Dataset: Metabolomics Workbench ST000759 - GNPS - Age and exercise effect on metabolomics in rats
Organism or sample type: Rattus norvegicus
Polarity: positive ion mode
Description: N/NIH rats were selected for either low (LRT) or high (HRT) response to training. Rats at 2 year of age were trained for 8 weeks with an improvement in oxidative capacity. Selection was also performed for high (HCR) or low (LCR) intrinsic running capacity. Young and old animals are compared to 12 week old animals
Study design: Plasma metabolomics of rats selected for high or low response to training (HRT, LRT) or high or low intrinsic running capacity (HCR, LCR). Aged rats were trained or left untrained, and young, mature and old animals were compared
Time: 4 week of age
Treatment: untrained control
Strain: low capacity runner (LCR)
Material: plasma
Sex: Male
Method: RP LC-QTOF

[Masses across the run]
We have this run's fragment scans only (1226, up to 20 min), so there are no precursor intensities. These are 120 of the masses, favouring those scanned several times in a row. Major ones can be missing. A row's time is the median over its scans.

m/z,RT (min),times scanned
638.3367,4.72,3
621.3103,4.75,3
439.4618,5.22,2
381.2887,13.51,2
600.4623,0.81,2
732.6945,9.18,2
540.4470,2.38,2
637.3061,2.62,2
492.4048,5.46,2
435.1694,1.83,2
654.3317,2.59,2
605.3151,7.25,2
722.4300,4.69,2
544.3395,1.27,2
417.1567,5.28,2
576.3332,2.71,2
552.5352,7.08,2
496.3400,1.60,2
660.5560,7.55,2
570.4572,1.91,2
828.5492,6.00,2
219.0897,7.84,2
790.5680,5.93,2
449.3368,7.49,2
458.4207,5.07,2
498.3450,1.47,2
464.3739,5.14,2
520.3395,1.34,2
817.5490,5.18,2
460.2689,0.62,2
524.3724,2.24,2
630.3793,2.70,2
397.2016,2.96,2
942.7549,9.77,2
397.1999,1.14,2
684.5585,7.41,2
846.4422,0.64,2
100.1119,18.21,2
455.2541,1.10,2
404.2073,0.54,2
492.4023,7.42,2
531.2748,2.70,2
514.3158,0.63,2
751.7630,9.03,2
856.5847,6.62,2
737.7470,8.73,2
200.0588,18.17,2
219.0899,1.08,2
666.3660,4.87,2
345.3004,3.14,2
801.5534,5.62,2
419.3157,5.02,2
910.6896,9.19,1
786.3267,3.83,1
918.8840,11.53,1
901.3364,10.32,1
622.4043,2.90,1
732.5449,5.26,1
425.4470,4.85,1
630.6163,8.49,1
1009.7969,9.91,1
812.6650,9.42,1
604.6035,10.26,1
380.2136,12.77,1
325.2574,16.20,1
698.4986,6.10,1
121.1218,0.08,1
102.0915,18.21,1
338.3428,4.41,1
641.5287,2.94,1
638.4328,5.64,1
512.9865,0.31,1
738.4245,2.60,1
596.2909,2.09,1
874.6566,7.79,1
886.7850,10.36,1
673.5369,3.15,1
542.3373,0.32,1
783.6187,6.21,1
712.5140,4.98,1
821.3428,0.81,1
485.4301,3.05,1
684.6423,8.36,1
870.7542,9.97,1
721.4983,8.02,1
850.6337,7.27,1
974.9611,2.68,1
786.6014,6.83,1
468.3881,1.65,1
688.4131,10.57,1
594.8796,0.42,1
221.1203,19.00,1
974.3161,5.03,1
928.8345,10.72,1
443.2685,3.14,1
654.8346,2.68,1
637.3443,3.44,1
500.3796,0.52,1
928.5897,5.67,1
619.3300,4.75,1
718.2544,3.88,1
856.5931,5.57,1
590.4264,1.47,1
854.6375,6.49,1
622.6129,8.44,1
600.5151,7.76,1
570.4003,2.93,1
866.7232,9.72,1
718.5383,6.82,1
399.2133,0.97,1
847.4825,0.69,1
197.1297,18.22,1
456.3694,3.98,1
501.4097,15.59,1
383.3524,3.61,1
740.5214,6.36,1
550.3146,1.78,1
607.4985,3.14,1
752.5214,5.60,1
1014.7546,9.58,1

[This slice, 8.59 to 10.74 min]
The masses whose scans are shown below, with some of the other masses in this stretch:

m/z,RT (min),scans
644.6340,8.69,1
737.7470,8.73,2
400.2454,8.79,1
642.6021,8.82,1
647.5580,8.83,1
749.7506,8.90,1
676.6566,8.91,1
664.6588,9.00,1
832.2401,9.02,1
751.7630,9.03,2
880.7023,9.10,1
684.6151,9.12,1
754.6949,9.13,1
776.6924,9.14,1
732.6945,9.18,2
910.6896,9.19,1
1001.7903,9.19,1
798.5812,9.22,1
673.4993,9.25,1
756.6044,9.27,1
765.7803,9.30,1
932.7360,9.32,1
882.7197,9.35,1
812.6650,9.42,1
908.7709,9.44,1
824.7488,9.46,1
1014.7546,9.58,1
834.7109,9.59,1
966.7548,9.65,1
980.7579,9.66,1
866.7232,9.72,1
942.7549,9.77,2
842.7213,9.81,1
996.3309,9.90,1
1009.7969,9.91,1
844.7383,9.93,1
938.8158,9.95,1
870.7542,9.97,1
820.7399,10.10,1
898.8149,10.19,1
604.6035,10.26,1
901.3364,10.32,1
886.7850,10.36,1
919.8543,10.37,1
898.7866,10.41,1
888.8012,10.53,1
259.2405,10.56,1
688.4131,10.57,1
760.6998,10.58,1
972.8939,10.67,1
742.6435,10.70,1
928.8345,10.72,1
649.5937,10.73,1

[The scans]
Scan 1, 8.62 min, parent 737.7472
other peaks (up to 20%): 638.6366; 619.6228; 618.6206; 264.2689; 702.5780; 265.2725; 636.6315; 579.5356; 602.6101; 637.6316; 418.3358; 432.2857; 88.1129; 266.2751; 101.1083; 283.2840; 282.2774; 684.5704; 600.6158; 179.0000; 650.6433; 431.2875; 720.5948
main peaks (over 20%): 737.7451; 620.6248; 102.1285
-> Low-mass fragments fit 102.1285 C6H16N+. Ranked ion formulas (unconfirmed): C47H97N2O3+, score 0.35. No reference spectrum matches.

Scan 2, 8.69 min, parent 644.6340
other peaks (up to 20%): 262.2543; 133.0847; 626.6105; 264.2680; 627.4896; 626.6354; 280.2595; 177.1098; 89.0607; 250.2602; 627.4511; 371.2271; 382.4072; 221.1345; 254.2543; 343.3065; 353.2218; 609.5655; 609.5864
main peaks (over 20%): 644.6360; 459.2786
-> Ion formula C43H82NO2+; adduct and structure open. This ion alone may not settle the call.

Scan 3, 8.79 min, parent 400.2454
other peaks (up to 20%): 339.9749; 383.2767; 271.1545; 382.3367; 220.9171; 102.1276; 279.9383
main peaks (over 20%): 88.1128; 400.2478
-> Low-mass fragments fit 88.1128 C5H14N+. Ranked ion formulas (unconfirmed): C17H39NO7P+, score 0.26. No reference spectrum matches.

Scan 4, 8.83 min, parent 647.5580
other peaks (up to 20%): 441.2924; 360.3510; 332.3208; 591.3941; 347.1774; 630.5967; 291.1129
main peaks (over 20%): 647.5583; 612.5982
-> Tentative composition C39H76NaO5+.

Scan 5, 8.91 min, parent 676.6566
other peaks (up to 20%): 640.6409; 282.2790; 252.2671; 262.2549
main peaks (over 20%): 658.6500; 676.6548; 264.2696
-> ceramide; Cer 18:1;O2/26:1; C44H85NO3; [M+H]+.
Annotated peaks: 264.2696 C18H34N+; 282.2790 C18H36NO+; 640.6409 C44H82NO+ (2 H2O lost); 658.6500 C44H84NO2+ (H2O lost); 676.6548 C44H86NO3+ (precursor)

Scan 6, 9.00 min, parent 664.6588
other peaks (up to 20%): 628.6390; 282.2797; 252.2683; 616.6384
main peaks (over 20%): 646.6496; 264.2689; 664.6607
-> Fragments are those of a ceramide. Mass fits Cer 18:1;O2/25:0, C43H85NO3, as [M+H]+.
Annotated peaks: 252.2683 C17H34N+; 264.2689 C18H34N+; 282.2797 C18H36NO+; 628.6390 C43H82NO+ (2 H2O lost); 646.6496 C43H84NO2+ (H2O lost); 664.6607 C43H86NO3+ (precursor)

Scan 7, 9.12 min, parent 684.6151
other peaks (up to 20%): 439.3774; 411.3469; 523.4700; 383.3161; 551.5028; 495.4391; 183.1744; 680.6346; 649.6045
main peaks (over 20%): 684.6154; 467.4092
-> [M+NH4]+ of TG 38:0, C41H78O6 (rule-based lipid annotation).
Annotated peaks: 383.3161 C23H43O4+; 411.3469 C25H47O4+; 439.3774 C27H51O4+; 467.4092 C29H55O4+; 495.4391 C31H59O4+ (C10H23NO2 lost); 523.4700 C33H63O4+ (C8H19NO2 lost); 551.5028 C35H67O4+ (C6H15NO2 lost); 684.6154 C41H82NO6+ (precursor)

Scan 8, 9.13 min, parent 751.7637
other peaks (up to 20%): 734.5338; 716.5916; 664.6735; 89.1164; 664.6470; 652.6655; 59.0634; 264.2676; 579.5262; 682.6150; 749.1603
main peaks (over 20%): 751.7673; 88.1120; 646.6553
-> Low-mass fragments fit 88.1120 C5H14N+. Ranked ion formulas (unconfirmed): C48H99N2O3+, score 0.24. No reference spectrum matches.

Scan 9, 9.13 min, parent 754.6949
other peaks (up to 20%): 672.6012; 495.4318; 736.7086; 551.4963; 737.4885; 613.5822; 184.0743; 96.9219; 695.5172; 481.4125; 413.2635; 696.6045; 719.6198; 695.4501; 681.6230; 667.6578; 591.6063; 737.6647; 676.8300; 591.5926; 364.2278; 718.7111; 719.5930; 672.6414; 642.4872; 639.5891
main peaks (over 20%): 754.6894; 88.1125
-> Low-mass fragments fit 88.1125 C5H14N+. Ranked ion formulas (unconfirmed): C46H92NO6+, score 0.45. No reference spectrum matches.

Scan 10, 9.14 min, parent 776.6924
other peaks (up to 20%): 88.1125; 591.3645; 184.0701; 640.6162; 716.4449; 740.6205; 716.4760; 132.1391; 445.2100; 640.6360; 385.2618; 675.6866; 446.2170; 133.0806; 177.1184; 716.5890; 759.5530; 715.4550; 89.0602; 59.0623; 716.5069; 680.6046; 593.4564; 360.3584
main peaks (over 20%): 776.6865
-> Low-mass fragments fit 132.1391 C7H18NO+, 88.1125 C5H14N+. Formula: undetermined. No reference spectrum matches.

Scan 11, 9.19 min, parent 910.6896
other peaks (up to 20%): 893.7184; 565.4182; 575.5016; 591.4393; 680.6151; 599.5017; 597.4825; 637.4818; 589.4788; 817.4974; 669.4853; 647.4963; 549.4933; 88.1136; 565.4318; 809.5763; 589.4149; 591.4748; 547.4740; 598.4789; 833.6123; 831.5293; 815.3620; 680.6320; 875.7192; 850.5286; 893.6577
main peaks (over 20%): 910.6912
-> Level 4: C59H92NO6+.
Annotated peaks: 88.1136 C5H14N+; 547.4740 C35H63O4+; 575.5016 C37H67O4+; 589.4788 C44H61+; 591.4393 C39H59O4+; 591.4748 C40H63O3+; 599.5017 C39H67O4+; 637.4818 C41H65O5+; 669.4853 C45H65O4+; 680.6320 C46H82NO2+; 809.5763 C53H77O6+ (C6H15N lost); 833.6123 C56H81O5+; 910.6912 C59H92NO6+ (precursor)

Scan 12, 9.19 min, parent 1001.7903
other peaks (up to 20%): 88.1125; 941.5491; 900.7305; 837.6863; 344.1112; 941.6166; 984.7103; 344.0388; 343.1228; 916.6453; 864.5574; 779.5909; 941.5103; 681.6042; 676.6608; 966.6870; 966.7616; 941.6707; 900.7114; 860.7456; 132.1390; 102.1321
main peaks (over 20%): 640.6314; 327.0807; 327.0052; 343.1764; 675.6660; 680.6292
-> Low-mass fragments fit 132.1390 C7H18NO+, 88.1125 C5H14N+. Formula: undetermined. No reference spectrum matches.

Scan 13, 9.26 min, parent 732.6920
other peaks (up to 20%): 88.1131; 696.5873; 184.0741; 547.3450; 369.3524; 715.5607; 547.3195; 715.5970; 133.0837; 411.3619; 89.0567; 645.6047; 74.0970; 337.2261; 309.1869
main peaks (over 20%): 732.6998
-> Low-mass fragments fit 88.1131 C5H14N+, 74.0970 C4H12N+. Formula: undetermined. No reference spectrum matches.

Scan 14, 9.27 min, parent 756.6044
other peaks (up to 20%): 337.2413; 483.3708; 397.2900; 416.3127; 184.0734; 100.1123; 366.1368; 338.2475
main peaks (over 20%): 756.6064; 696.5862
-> Precursor loses C2H4O2 to 696.5862. Ranked ion formulas (unconfirmed): C43H82NO9+, score 0.11. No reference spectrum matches.

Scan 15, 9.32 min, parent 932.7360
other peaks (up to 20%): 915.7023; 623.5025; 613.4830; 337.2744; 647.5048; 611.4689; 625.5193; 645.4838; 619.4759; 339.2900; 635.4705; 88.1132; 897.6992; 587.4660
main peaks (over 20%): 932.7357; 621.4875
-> Tentative composition C59H98NO7+.
Annotated peaks: 337.2744 C21H37O3+; 611.4689 C39H63O5+; 613.4830 C39H65O5+; 621.4875 C41H65O4+; 623.5025 C41H67O4+; 647.5048 C43H67O4+; 915.7023 C59H95O7+ (NH3 lost); 932.7357 C59H98NO7+ (precursor)

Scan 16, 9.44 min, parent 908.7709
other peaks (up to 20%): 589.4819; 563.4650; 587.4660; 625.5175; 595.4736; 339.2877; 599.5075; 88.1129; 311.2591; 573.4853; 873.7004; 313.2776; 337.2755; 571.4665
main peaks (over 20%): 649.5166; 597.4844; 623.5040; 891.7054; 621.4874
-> Level 3: TG 55:7 | C58H98O6 | [M+NH4]+.
Annotated peaks: 88.1129 C5H14N+; 311.2591 C19H35O3+; 339.2877 C21H39O3+; 563.4650 C35H63O5+; 573.4853 C37H65O4+; 587.4660 C37H63O5+; 589.4819 C37H65O5+; 595.4736 C39H63O4+; 597.4844 C39H65O4+; 599.5075 C39H67O4+; 621.4874 C41H65O4+; 623.5040 C41H67O4+; 625.5175 C41H69O4+; 649.5166 C43H69O4+

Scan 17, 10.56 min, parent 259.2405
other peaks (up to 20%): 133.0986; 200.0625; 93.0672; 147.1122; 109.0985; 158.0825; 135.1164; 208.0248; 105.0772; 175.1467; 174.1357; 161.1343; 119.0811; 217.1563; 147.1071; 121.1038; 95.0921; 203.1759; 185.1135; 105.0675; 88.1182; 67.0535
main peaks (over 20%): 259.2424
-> Formula: undetermined. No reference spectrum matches.

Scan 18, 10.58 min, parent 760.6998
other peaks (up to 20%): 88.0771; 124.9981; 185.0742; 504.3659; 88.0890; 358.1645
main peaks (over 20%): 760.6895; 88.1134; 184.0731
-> Low-mass fragments fit 88.1134 C5H14N+, 88.0771 C4H10NO+. Formula: undetermined. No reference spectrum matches.

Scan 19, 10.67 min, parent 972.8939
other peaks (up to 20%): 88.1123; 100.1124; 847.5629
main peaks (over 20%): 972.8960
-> Tentative composition C62H118NO6+.

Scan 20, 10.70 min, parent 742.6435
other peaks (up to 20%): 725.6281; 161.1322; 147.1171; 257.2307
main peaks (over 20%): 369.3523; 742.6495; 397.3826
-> [M+NH4]+ of C51H80O2; a weak lead is SE 29:1/22:6, CCC=CCC=CCC=CCC=CCC=CCC=CCCC(=O)OC1CCC2(C)C(=CCC3C2CCC2(C)C(C(C)CCC(CC)C(C)C)CCC32)C1 or something close to it. Class: Steroids and steroid derivatives.
Annotated peaks: 369.3523 C27H45+; 397.3826 C29H49+; 742.6495 C51H84NO2+ (precursor)

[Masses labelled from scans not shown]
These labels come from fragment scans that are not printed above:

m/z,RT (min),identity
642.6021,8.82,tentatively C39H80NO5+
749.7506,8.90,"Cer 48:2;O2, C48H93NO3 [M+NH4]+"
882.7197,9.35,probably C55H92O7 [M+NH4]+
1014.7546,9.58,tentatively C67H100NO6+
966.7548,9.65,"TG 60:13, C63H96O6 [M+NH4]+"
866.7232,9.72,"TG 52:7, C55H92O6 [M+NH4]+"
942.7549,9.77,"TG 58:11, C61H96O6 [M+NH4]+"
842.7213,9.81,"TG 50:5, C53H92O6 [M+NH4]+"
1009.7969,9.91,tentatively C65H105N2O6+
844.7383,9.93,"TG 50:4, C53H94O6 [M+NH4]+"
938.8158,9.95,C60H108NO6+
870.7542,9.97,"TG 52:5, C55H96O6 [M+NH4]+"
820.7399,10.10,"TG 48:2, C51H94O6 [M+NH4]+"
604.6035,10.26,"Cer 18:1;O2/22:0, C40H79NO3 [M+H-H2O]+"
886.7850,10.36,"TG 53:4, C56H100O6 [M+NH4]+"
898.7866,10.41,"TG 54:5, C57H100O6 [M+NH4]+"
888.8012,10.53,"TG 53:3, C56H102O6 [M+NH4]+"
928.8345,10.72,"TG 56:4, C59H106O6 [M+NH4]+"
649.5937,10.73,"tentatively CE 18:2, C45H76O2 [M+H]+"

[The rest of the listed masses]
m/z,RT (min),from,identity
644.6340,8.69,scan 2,probably C43H82NO2+
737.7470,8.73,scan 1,unknown
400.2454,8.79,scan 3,unknown
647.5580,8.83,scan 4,tentatively C39H76NaO5+
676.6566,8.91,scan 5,"Cer 18:1;O2/26:1, C44H85NO3 [M+H]+"
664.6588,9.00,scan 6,"Cer 18:1;O2/25:0, C43H85NO3 [M+H]+"
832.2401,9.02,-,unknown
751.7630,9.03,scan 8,unknown
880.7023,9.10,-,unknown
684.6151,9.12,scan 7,"TG 38:0, C41H78O6 [M+NH4]+"
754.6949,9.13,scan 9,unknown
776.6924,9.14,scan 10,unknown
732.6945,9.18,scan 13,unknown
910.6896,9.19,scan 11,C59H92NO6+
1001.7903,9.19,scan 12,unknown
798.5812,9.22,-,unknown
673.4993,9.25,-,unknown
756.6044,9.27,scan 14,unknown
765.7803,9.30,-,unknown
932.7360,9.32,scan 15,tentatively C59H98NO7+
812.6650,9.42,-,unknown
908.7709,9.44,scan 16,"TG 55:7, C58H98O6 [M+NH4]+"
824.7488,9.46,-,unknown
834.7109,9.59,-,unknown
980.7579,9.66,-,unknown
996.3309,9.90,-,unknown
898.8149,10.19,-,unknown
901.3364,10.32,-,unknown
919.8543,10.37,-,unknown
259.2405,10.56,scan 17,unknown
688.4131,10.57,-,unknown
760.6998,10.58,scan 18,unknown
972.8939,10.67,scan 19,tentatively C62H118NO6+
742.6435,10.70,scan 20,"tentatively SE 29:1/22:6 or an isomer, C51H80O2 [M+NH4]+"